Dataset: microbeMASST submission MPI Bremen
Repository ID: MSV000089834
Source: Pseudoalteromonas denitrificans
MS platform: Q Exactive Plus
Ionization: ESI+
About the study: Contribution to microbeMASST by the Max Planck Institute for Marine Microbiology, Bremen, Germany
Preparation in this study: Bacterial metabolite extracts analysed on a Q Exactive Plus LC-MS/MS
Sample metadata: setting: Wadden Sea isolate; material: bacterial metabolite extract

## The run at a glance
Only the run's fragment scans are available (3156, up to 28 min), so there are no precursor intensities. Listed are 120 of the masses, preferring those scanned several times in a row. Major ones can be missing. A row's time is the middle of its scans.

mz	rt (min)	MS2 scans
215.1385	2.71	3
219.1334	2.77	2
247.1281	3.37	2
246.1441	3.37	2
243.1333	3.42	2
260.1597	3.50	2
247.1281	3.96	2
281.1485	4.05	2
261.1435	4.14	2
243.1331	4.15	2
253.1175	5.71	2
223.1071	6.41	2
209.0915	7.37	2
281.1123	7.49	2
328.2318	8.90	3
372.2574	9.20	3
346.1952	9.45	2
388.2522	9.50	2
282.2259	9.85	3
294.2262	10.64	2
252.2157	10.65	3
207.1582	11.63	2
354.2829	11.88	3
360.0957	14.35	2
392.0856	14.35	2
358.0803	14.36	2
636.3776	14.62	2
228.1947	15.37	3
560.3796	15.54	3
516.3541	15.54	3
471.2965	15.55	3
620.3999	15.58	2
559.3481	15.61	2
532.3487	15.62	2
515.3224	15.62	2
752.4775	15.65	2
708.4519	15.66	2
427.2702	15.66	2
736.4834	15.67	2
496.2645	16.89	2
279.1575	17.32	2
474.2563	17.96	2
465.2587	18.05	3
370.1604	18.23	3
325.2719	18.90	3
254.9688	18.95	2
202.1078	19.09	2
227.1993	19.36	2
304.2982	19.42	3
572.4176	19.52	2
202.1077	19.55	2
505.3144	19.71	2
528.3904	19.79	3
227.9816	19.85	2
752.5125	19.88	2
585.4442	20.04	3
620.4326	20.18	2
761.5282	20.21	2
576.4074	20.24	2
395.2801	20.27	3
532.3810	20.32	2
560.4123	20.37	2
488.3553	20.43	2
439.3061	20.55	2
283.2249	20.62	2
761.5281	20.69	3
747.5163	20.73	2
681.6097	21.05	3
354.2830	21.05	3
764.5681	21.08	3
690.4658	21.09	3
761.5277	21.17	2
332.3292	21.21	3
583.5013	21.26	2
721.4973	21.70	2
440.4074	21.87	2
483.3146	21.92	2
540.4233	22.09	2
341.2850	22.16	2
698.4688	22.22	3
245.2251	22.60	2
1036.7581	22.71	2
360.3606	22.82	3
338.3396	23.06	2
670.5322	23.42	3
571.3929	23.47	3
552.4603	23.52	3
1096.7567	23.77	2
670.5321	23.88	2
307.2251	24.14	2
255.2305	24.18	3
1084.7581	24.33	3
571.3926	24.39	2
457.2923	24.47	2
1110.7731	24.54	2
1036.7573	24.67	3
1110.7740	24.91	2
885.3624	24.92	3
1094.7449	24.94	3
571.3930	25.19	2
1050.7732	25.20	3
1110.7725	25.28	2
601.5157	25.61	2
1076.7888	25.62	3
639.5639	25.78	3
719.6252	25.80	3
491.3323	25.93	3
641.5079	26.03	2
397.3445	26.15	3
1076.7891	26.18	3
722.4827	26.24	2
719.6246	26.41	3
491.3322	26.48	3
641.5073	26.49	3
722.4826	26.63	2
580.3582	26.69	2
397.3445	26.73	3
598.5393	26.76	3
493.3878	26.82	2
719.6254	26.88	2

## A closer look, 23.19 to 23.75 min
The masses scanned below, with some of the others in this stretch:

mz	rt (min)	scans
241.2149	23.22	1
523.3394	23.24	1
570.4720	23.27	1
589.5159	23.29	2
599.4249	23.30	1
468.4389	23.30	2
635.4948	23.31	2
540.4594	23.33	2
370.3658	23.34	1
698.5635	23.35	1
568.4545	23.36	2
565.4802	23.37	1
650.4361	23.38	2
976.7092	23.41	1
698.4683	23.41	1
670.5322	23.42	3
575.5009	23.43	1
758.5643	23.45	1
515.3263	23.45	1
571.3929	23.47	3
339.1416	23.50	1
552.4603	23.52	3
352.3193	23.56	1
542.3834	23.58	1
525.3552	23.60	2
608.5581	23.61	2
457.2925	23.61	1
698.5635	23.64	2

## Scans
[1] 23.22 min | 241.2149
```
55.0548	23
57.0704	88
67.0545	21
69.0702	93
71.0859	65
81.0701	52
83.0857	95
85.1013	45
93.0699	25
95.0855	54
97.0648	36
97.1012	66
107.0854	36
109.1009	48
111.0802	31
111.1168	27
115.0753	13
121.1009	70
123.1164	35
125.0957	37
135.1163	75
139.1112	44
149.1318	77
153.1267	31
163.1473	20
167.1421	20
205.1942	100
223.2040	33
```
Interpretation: Level 3: related to the [M+H-H2O]+ ion of 16-hydroxypalmitic acid, O=C(O)CCCCCCCCCCCCCCCO, with -CH2 (-14.0157 Da). 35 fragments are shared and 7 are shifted. That gives C15H29O2+.
Annotated peaks: m/z 55.0548 C4H7+ | m/z 57.0704 C4H9+ | m/z 67.0545 C5H7+ | m/z 69.0702 C5H9+ | m/z 71.0859 C5H11+ | m/z 81.0701 C6H9+ | m/z 83.0857 C6H11+ | m/z 85.1013 C6H13+ | m/z 93.0699 C7H9+ | m/z 95.0855 C7H11+ | m/z 97.0648 C6H9O+ | m/z 97.1012 C7H13+ | m/z 107.0854 C8H11+ | m/z 109.1009 C8H13+ | m/z 111.0802 C7H11O+ | m/z 111.1168 C8H15+ | m/z 115.0753 C6H11O2+ | m/z 121.1009 C9H13+ | m/z 123.1164 C9H15+ | m/z 125.0957 C8H13O+ | m/z 139.1112 C9H15O+ | m/z 153.1267 C10H17O+ (loss of C5H12O) | m/z 163.1473 C12H19+ | m/z 167.1421 C11H19O+ (loss of C4H10O) | m/z 205.1942 C15H25+ (loss of 2 H2O)

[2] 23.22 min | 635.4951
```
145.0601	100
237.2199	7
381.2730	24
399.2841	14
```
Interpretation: Best ion formula, uncertain: C37H67N2O6+. Confidence 0.51.
Annotated peaks: m/z 145.0601 C5H9N2O3+ | m/z 237.2199 C16H29O+ | m/z 381.2730 C21H37N2O4+ | m/z 399.2841 C21H39N2O5+

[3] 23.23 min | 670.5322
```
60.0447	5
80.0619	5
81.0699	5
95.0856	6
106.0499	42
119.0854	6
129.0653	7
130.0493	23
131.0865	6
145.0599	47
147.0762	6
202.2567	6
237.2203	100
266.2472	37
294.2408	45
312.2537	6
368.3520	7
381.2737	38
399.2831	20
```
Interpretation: [M+NH4]+ of C37H68N2O7; a weak lead is CCCCCCCCC=CCCCCCCCCCC(=O)OC(CCCCC)CCCCCC(=O)NCC(=O)NC(CO)C(=O)O or something close to it. Confidence 0.52.
Annotated peaks: m/z 60.0447 C2H6NO+ | m/z 81.0699 C6H9+ | m/z 95.0856 C7H11+ | m/z 106.0499 C3H8NO3+ | m/z 119.0854 C9H11+ | m/z 129.0653 C5H9N2O2+ | m/z 130.0493 C5H8NO3+ | m/z 145.0599 C5H9N2O3+ | m/z 147.0762 C5H11N2O3+ | m/z 237.2203 C16H29O+ | m/z 266.2472 C17H32NO+ | m/z 312.2537 C18H34NO3+ | m/z 368.3520 C23H46NO2+ | m/z 381.2737 C21H37N2O4+ | m/z 399.2831 C21H39N2O5+

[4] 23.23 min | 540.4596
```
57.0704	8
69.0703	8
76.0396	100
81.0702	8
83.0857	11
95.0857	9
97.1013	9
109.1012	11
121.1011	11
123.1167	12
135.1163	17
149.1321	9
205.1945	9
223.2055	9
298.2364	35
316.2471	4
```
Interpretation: Ion formula C32H62NO5+; adduct and structure open. Confidence 1.00. Class: Carboxylic acids and derivatives.
Annotated peaks: m/z 57.0704 C4H9+ | m/z 69.0703 C5H9+ | m/z 76.0396 C2H6NO2+ | m/z 81.0702 C6H9+ | m/z 83.0857 C6H11+ | m/z 95.0857 C7H11+ | m/z 97.1013 C7H13+ | m/z 109.1012 C8H13+ | m/z 121.1011 C9H13+ | m/z 123.1167 C9H15+ | m/z 135.1163 C10H15+ | m/z 149.1321 C11H17+ | m/z 205.1945 C15H25+ | m/z 223.2055 C15H27O+ | m/z 298.2364 C17H32NO3+ | m/z 316.2471 C17H34NO4+

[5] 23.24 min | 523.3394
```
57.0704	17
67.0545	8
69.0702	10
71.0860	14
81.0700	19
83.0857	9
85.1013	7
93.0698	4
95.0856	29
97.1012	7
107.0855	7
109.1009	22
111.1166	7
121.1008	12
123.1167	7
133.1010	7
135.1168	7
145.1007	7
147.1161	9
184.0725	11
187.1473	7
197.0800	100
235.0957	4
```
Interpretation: Tentative formulas, best first: C33H47O5+ 0.79. Assuming C33H47O5+: fragments: 235.0957 C13H15O4+, 197.0800 C10H13O4+, 187.1473 C14H19+, 147.1161 C11H15+, 145.1007 C11H13+, 135.1168 C10H15+, 133.1010 C10H13+, 123.1167 C9H15+, 121.1008 C9H13+, 111.1166 C8H15+, 109.1009 C8H13+, 107.0855 C8H11+, 97.1012 C7H13+, 95.0856 C7H11+, 93.0698 C7H9+, 85.1013 C6H13+, 83.0857 C6H11+, 81.0700 C6H9+, 71.0860 C5H11+, 69.0702 C5H9+, 67.0545 C5H7+, 57.0704 C4H9+.

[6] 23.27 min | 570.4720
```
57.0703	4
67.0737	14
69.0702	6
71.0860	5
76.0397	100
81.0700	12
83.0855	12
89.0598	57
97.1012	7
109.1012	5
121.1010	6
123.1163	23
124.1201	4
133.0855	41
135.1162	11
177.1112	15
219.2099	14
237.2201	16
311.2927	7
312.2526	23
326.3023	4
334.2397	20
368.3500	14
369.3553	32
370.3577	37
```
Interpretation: Best ion formula, uncertain: C33H64NO6+. A better scan would help confirm this. Confidence 0.76.
Annotated peaks: m/z 57.0703 C4H9+ | m/z 69.0702 C5H9+ | m/z 71.0860 C5H11+ | m/z 76.0397 C2H6NO2+ | m/z 81.0700 C6H9+ | m/z 83.0855 C6H11+ | m/z 97.1012 C7H13+ | m/z 109.1012 C8H13+ | m/z 121.1010 C9H13+ | m/z 123.1163 C9H15+ | m/z 135.1162 C10H15+ | m/z 219.2099 C16H27+ | m/z 237.2201 C16H29O+ | m/z 311.2927 C20H39O2+ | m/z 312.2526 C18H34NO3+ | m/z 368.3500 C23H46NO2+
Possible structures for C33H63NO6 [M+H]+ (probability): CC(C)CCCCCCCCCCC(CC(=O)NCC(=O)O)OC(=O)CC(O)CCCCCCCCCC(C)C (in silico): 0.14 | other: 0.86

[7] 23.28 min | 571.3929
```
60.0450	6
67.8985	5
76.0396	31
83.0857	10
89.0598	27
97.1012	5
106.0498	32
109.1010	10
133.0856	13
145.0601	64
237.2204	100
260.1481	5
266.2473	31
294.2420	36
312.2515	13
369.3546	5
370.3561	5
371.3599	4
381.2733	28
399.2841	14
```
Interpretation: C30H55N2O8+; most likely C30H54N2O8 as [M+H]+. No structure assigned. Confidence 0.94. Class: Carboxylic acids and derivatives.
Annotated peaks: m/z 60.0450 C2H6NO+ | m/z 76.0396 C2H6NO2+ | m/z 83.0857 C6H11+ | m/z 97.1012 C7H13+ | m/z 106.0498 C3H8NO3+ | m/z 109.1010 C8H13+ | m/z 145.0601 C5H9N2O3+ | m/z 237.2204 C16H29O+ | m/z 260.1481 C12H22NO5+ | m/z 266.2473 C17H32NO+ | m/z 294.2420 C18H32NO2+ | m/z 312.2515 C18H34NO3+ | m/z 381.2733 C21H37N2O4+ | m/z 399.2841 C21H39N2O5+

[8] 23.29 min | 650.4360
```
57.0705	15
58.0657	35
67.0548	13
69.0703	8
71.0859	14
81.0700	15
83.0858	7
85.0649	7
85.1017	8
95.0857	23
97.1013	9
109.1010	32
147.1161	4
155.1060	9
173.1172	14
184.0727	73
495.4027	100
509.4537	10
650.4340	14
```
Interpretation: [M+H]+ of C33H64NO9P; a weak lead is CCCCCCCCCCCCCCCC(=O)OC(COC(=O)CCCCC)COP(=O)(O)OCCNC(=O)CCCCC or something close to it. Confidence 0.51. Class: Glycerophospholipids.
Annotated peaks: m/z 57.0705 C4H9+ | m/z 58.0657 C3H8N+ | m/z 67.0548 C5H7+ | m/z 69.0703 C5H9+ | m/z 71.0859 C5H11+ | m/z 81.0700 C6H9+ | m/z 83.0858 C6H11+ | m/z 85.0649 C5H9O+ | m/z 85.1017 C6H13+ | m/z 95.0857 C7H11+ | m/z 97.1013 C7H13+ | m/z 109.1010 C8H13+ | m/z 147.1161 C11H15+ | m/z 155.1060 C9H15O2+ | m/z 173.1172 C9H17O3+ | m/z 184.0727 C5H15NO4P+ | m/z 495.4027 C30H55O5+ | m/z 509.4537 C32H61O4+ | m/z 650.4340 C33H65NO9P+ (precursor)

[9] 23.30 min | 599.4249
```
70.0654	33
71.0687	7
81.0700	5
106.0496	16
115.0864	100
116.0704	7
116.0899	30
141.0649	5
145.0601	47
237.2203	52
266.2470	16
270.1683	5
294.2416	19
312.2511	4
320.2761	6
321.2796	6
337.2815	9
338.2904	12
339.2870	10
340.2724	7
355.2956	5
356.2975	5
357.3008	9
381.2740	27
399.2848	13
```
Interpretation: Small ions: 145.0601 C5H9N2O3+, 141.0649 C6H9N2O2+, 116.0704 C5H10NO2+, 115.0864 C5H11N2O+, 106.0496 C3H8NO3+, 81.0700 C6H9+, 70.0654 C4H8N+. Often a marker: 70.0654 (proline immonium); isomers are possible.

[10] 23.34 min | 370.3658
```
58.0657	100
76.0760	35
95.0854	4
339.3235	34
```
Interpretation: C23H48NO2+; most likely C23H47NO2 as [M+H]+. No structure assigned. Confidence 0.98. Class: Fatty Acyls.
Annotated peaks: m/z 58.0657 C3H8N+ | m/z 76.0760 C3H10NO+ | m/z 95.0854 C7H11+
Possible structures for C23H47NO2 [M+H]+ (probability): CCCCCCCCCCCCCCCCCCCC(=O)N(C)CCO (in silico): 0.06 | N-(2-hydroxypropyl)icosanamide, CCCCCCCCCCCCCCCCCCCC(=O)NCC(C)O: 0.04 | N-(2-hydroxyethyl)-N,3,7,11,15-pentamethylhexadecanamide, CC(C)CCCC(C)CCCC(C)CCCC(C)CC(=O)N(C)CCO: 0.03 | other: 0.87

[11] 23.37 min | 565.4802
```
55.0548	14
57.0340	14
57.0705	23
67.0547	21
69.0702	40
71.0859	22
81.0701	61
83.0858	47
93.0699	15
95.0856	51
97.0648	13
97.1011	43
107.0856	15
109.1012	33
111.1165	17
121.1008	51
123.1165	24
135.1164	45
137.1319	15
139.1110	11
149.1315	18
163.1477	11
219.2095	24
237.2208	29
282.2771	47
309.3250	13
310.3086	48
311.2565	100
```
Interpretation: C35H65O5+; most likely C35H64O5 as [M+H]+. No structure assigned. Confidence 0.91. Class: Glycerolipids.
Annotated peaks: m/z 55.0548 C4H7+ | m/z 57.0340 C3H5O+ | m/z 57.0705 C4H9+ | m/z 67.0547 C5H7+ | m/z 69.0702 C5H9+ | m/z 71.0859 C5H11+ | m/z 81.0701 C6H9+ | m/z 83.0858 C6H11+ | m/z 93.0699 C7H9+ | m/z 95.0856 C7H11+ | m/z 97.0648 C6H9O+ | m/z 97.1011 C7H13+ | m/z 107.0856 C8H11+ | m/z 109.1012 C8H13+ | m/z 111.1165 C8H15+ | m/z 121.1008 C9H13+ | m/z 123.1165 C9H15+ | m/z 135.1164 C10H15+ | m/z 137.1319 C10H17+ | m/z 139.1110 C9H15O+ | m/z 149.1315 C11H17+ | m/z 163.1477 C12H19+ | m/z 219.2095 C16H27+ | m/z 237.2208 C16H29O+ | m/z 311.2565 C19H35O3+

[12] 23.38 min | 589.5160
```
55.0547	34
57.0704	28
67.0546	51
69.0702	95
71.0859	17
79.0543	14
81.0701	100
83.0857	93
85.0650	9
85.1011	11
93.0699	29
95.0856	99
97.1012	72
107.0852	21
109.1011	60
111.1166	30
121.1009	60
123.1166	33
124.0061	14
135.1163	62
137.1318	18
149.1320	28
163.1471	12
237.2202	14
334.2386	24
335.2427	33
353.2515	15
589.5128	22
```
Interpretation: C38H69O4+; most likely C38H70O5 as [M+H-H2O]+. No structure assigned. Confidence 0.88. Class: Glycerolipids.
Annotated peaks: m/z 55.0547 C4H7+ | m/z 57.0704 C4H9+ | m/z 67.0546 C5H7+ | m/z 69.0702 C5H9+ | m/z 71.0859 C5H11+ | m/z 79.0543 C6H7+ | m/z 81.0701 C6H9+ | m/z 83.0857 C6H11+ | m/z 85.0650 C5H9O+ | m/z 85.1011 C6H13+ | m/z 93.0699 C7H9+ | m/z 95.0856 C7H11+ | m/z 97.1012 C7H13+ | m/z 107.0852 C8H11+ | m/z 109.1011 C8H13+ | m/z 111.1166 C8H15+ | m/z 121.1009 C9H13+ | m/z 123.1166 C9H15+ | m/z 135.1163 C10H15+ | m/z 137.1318 C10H17+ | m/z 149.1320 C11H17+ | m/z 163.1471 C12H19+ | m/z 237.2202 C16H29O+ | m/z 589.5128 C38H69O4+ (precursor)

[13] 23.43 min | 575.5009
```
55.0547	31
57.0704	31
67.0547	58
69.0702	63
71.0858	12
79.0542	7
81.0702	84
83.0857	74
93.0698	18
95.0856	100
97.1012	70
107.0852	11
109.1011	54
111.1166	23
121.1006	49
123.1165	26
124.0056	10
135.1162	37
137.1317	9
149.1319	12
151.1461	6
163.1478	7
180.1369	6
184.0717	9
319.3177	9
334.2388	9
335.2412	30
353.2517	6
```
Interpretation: C37H67O4+; most likely C37H68O5 as [M+H-H2O]+. No structure assigned. Confidence 0.75.
Annotated peaks: m/z 55.0547 C4H7+ | m/z 57.0704 C4H9+ | m/z 67.0547 C5H7+ | m/z 69.0702 C5H9+ | m/z 71.0858 C5H11+ | m/z 79.0542 C6H7+ | m/z 81.0702 C6H9+ | m/z 83.0857 C6H11+ | m/z 93.0698 C7H9+ | m/z 95.0856 C7H11+ | m/z 97.1012 C7H13+ | m/z 107.0852 C8H11+ | m/z 109.1011 C8H13+ | m/z 111.1166 C8H15+ | m/z 121.1006 C9H13+ | m/z 123.1165 C9H15+ | m/z 135.1162 C10H15+ | m/z 137.1317 C10H17+ | m/z 149.1319 C11H17+ | m/z 163.1478 C12H19+

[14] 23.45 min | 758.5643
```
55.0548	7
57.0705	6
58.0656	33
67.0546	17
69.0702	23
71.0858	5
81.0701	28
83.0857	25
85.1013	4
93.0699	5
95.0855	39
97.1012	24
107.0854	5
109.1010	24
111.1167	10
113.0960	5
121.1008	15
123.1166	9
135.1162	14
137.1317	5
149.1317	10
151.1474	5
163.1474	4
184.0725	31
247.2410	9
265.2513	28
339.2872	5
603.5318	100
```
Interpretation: C42H81NO8P+; most likely C42H80NO8P as [M+H]+. No structure assigned. Confidence 0.98. Class: Glycerophospholipids.
Annotated peaks: m/z 55.0548 C4H7+ | m/z 57.0705 C4H9+ | m/z 58.0656 C3H8N+ | m/z 67.0546 C5H7+ | m/z 69.0702 C5H9+ | m/z 71.0858 C5H11+ | m/z 81.0701 C6H9+ | m/z 83.0857 C6H11+ | m/z 85.1013 C6H13+ | m/z 93.0699 C7H9+ | m/z 95.0855 C7H11+ | m/z 97.1012 C7H13+ | m/z 107.0854 C8H11+ | m/z 109.1010 C8H13+ | m/z 111.1167 C8H15+ | m/z 113.0960 C7H13O+ | m/z 121.1008 C9H13+ | m/z 123.1166 C9H15+ | m/z 135.1162 C10H15+ | m/z 137.1317 C10H17+ | m/z 149.1317 C11H17+ | m/z 151.1474 C11H19+ | m/z 163.1474 C12H19+ | m/z 184.0725 C5H15NO4P+ | m/z 247.2410 C18H31+ | m/z 265.2513 C18H33O+ | m/z 339.2872 C21H39O3+ | m/z 603.5318 C39H71O4+

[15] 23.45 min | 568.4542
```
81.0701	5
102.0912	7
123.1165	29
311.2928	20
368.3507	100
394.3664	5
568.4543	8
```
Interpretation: Ion formula C33H62NO6+; adduct and structure open. Confidence 0.99.
Annotated peaks: m/z 81.0701 C6H9+ | m/z 102.0912 C5H12NO+ | m/z 123.1165 C9H15+ | m/z 311.2928 C20H39O2+ | m/z 368.3507 C23H46NO2+ | m/z 394.3664 C25H48NO2+ | m/z 568.4543 C33H62NO6+ (precursor)

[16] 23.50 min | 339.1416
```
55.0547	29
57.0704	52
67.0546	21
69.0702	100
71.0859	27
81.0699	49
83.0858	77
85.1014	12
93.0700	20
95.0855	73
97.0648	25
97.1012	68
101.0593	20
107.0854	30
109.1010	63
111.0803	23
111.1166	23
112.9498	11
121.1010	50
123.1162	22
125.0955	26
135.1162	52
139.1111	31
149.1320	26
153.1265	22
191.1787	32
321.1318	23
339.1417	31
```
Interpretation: Ion C17H23O7+; neutral C17H22O7, RDBE 7; structure open.
Annotated peaks: m/z 55.0547 C4H7+ | m/z 57.0704 C4H9+ | m/z 67.0546 C5H7+ | m/z 69.0702 C5H9+ | m/z 71.0859 C5H11+ | m/z 81.0699 C6H9+ | m/z 83.0858 C6H11+ | m/z 85.1014 C6H13+ | m/z 93.0700 C7H9+ | m/z 95.0855 C7H11+ | m/z 97.0648 C6H9O+ | m/z 97.1012 C7H13+ | m/z 101.0593 C5H9O2+ | m/z 107.0854 C8H11+ | m/z 109.1010 C8H13+ | m/z 111.0803 C7H11O+ | m/z 111.1166 C8H15+ | m/z 121.1010 C9H13+ | m/z 123.1162 C9H15+ | m/z 125.0955 C8H13O+ | m/z 135.1162 C10H15+ | m/z 139.1111 C9H15O+ | m/z 149.1320 C11H17+ | m/z 153.1265 C10H17O+ | m/z 321.1318 C17H21O6+ (loss of H2O) | m/z 339.1417 C17H23O7+ (precursor)

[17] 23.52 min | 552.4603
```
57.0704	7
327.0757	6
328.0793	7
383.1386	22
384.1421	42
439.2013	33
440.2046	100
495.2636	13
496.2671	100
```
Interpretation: Ion formula C33H62NO5+; adduct and structure open. A better scan would help confirm this. Some main peaks are unassigned, so the spectrum may be mixed.

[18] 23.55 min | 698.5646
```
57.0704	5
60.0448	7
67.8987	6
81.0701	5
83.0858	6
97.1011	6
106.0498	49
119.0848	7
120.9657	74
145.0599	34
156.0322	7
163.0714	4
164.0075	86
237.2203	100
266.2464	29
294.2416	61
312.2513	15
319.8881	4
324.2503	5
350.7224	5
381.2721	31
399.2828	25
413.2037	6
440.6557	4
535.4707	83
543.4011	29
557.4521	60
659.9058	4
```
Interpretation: [M+NH4]+ of C39H72N2O7; a weak lead is CCCCCCCCC=CCCCC(CCCCCCCC(=O)NCC(=O)NC(CO)C(=O)O)OC(=O)CCCCCCCCCCC or something close to it. Confidence 0.51. Class: Carboxylic acids and derivatives. A better scan would help confirm this.
Annotated peaks: m/z 57.0704 C4H9+ | m/z 60.0448 C2H6NO+ | m/z 81.0701 C6H9+ | m/z 83.0858 C6H11+ | m/z 97.1011 C7H13+ | m/z 106.0498 C3H8NO3+ | m/z 119.0848 C9H11+ | m/z 145.0599 C5H9N2O3+ | m/z 163.0714 C5H11N2O4+ | m/z 237.2203 C16H29O+ | m/z 266.2464 C17H32NO+ | m/z 294.2416 C18H32NO2+ | m/z 312.2513 C18H34NO3+ | m/z 324.2503 C14H34N3O5+ | m/z 399.2828 C21H39N2O5+ | m/z 535.4707 C34H63O4+ | m/z 543.4011 C29H55N2O7+ | m/z 557.4521 C31H61N2O6+

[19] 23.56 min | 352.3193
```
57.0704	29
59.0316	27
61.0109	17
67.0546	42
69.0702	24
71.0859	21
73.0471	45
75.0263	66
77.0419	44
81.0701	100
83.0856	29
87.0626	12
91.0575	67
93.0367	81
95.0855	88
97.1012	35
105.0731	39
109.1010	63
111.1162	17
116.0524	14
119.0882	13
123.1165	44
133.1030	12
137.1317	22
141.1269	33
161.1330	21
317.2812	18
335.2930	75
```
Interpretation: Ion formula C22H42NO2+; adduct and structure open. Confidence 1.00.
Annotated peaks: m/z 57.0704 C4H9+ | m/z 67.0546 C5H7+ | m/z 69.0702 C5H9+ | m/z 71.0859 C5H11+ | m/z 81.0701 C6H9+ | m/z 83.0856 C6H11+ | m/z 95.0855 C7H11+ | m/z 97.1012 C7H13+ | m/z 109.1010 C8H13+ | m/z 111.1162 C8H15+ | m/z 123.1165 C9H15+ | m/z 137.1317 C10H17+ | m/z 141.1269 C9H17O+ | m/z 161.1330 C12H17+ | m/z 335.2930 C22H39O2+ (loss of NH3)

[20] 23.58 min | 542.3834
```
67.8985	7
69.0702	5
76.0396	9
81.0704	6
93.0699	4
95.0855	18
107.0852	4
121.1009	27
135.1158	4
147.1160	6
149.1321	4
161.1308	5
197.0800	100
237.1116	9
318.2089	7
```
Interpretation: C33H52NO5+; most likely C33H48O5 as [M+NH4]+. No structure assigned. Confidence 0.71.
Annotated peaks: m/z 69.0702 C5H9+ | m/z 81.0704 C6H9+ | m/z 93.0699 C7H9+ | m/z 95.0855 C7H11+ | m/z 107.0852 C8H11+ | m/z 121.1009 C9H13+ | m/z 135.1158 C10H15+ | m/z 147.1160 C11H15+ | m/z 149.1321 C11H17+ | m/z 197.0800 C10H13O4+ | m/z 237.1116 C13H17O4+

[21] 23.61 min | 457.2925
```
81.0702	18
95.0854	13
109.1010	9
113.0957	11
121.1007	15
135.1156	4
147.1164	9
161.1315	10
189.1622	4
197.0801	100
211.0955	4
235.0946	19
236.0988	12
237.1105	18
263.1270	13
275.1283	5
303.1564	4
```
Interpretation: Small ions: 161.1315 C12H17+, 147.1164 C11H15+, 121.1007 C9H13+, 109.1010 C8H13+, 95.0854 C7H11+, 81.0702 C6H9+.

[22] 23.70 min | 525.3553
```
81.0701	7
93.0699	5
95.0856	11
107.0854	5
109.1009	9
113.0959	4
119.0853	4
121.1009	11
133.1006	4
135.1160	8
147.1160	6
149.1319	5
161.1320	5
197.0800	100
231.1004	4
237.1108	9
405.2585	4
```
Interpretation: Comes out with scan 20, and the two masses fit one molecule, C33H48O5, as [M+NH4]+ there and [M+H]+ here. Going by this scan only: Tentative formulas, best first: C33H49O5+ 0.84. Top candidate: [M+H]+ of C33H48O5. Assuming C33H49O5+: assigned ions: 237.1108 C13H17O4+, 231.1004 C14H15O3+, 197.0800 C10H13O4+, 161.1320 C12H17+, 149.1319 C11H17+, 147.1160 C11H15+, 135.1160 C10H15+, 133.1006 C10H13+, 121.1009 C9H13+, 119.0853 C9H11+, 113.0959 C7H13O+, 109.1009 C8H13+, 107.0854 C8H11+, 95.0856 C7H11+, 93.0699 C7H9+, 81.0701 C6H9+.

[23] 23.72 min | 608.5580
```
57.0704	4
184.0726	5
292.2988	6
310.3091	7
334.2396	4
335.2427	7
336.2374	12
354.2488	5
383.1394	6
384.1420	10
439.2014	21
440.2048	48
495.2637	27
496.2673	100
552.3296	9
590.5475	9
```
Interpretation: Best ion formula, uncertain: C38H74NO4+. Some main peaks are unassigned, so the spectrum may be mixed.

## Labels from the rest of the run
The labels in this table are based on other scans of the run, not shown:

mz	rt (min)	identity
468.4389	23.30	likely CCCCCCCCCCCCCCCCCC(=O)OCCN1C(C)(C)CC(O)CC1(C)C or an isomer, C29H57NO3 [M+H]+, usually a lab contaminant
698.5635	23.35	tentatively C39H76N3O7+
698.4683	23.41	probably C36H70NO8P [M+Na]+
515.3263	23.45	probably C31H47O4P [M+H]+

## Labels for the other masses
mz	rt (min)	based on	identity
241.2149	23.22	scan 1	C15H29O2+
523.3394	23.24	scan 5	unassigned
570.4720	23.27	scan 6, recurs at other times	tentatively C33H64NO6+ (perhaps background, or a peak's tail)
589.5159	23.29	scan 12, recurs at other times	probably C38H70O5 [M+H-H2O]+ (perhaps background, or a peak's tail)
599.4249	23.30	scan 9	unassigned
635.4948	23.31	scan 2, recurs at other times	tentatively C37H67N2O6+ (perhaps background, or a peak's tail)
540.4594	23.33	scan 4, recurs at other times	C32H62NO5+ (perhaps background, or a peak's tail)
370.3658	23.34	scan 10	probably C23H47NO2 [M+H]+
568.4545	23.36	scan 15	C33H62NO6+
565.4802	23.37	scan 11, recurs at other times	probably C35H64O5 [M+H]+ (perhaps background, or a peak's tail)
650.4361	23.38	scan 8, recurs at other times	tentatively CCCCCCCCCCCCCCCC(=O)OC(COC(=O)CCCCC)COP(=O)(O)OCCNC(=O)CCCCC or an isomer, C33H64NO9P [M+H]+ (perhaps background, or a peak's tail)
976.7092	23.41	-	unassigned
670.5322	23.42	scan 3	tentatively CCCCCCCCC=CCCCCCCCCCC(=O)OC(CCCCC)CCCCCC(=O)NCC(=O)NC(CO)C(=O)O or an isomer, C37H68N2O7 [M+NH4]+
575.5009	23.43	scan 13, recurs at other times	probably C37H68O5 [M+H-H2O]+ (perhaps background, or a peak's tail)
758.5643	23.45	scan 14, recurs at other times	probably C42H80NO8P [M+H]+ (perhaps background, or a peak's tail)
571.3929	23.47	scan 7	probably C30H54N2O8 [M+H]+
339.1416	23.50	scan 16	C17H23O7+
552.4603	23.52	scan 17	probably C33H62NO5+ (the spectrum may be mixed)
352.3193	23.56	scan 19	C22H42NO2+
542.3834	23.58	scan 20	probably C33H48O5 [M+NH4]+
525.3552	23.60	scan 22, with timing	probably [M+H]+ of the molecule that gives 542.3834 (C33H48O5)
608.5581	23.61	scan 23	tentatively C38H74NO4+ (the spectrum may be mixed)
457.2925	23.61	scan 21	unassigned
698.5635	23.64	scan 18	tentatively CCCCCCCCC=CCCCC(CCCCCCCC(=O)NCC(=O)NC(CO)C(=O)O)OC(=O)CCCCCCCCCCC or an isomer, C39H72N2O7 [M+NH4]+

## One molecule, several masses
- At 23.58 min, 2 masses probably come from one molecule, C33H48O5: 542.3834 [M+NH4]+ and 525.3552 [M+H]+.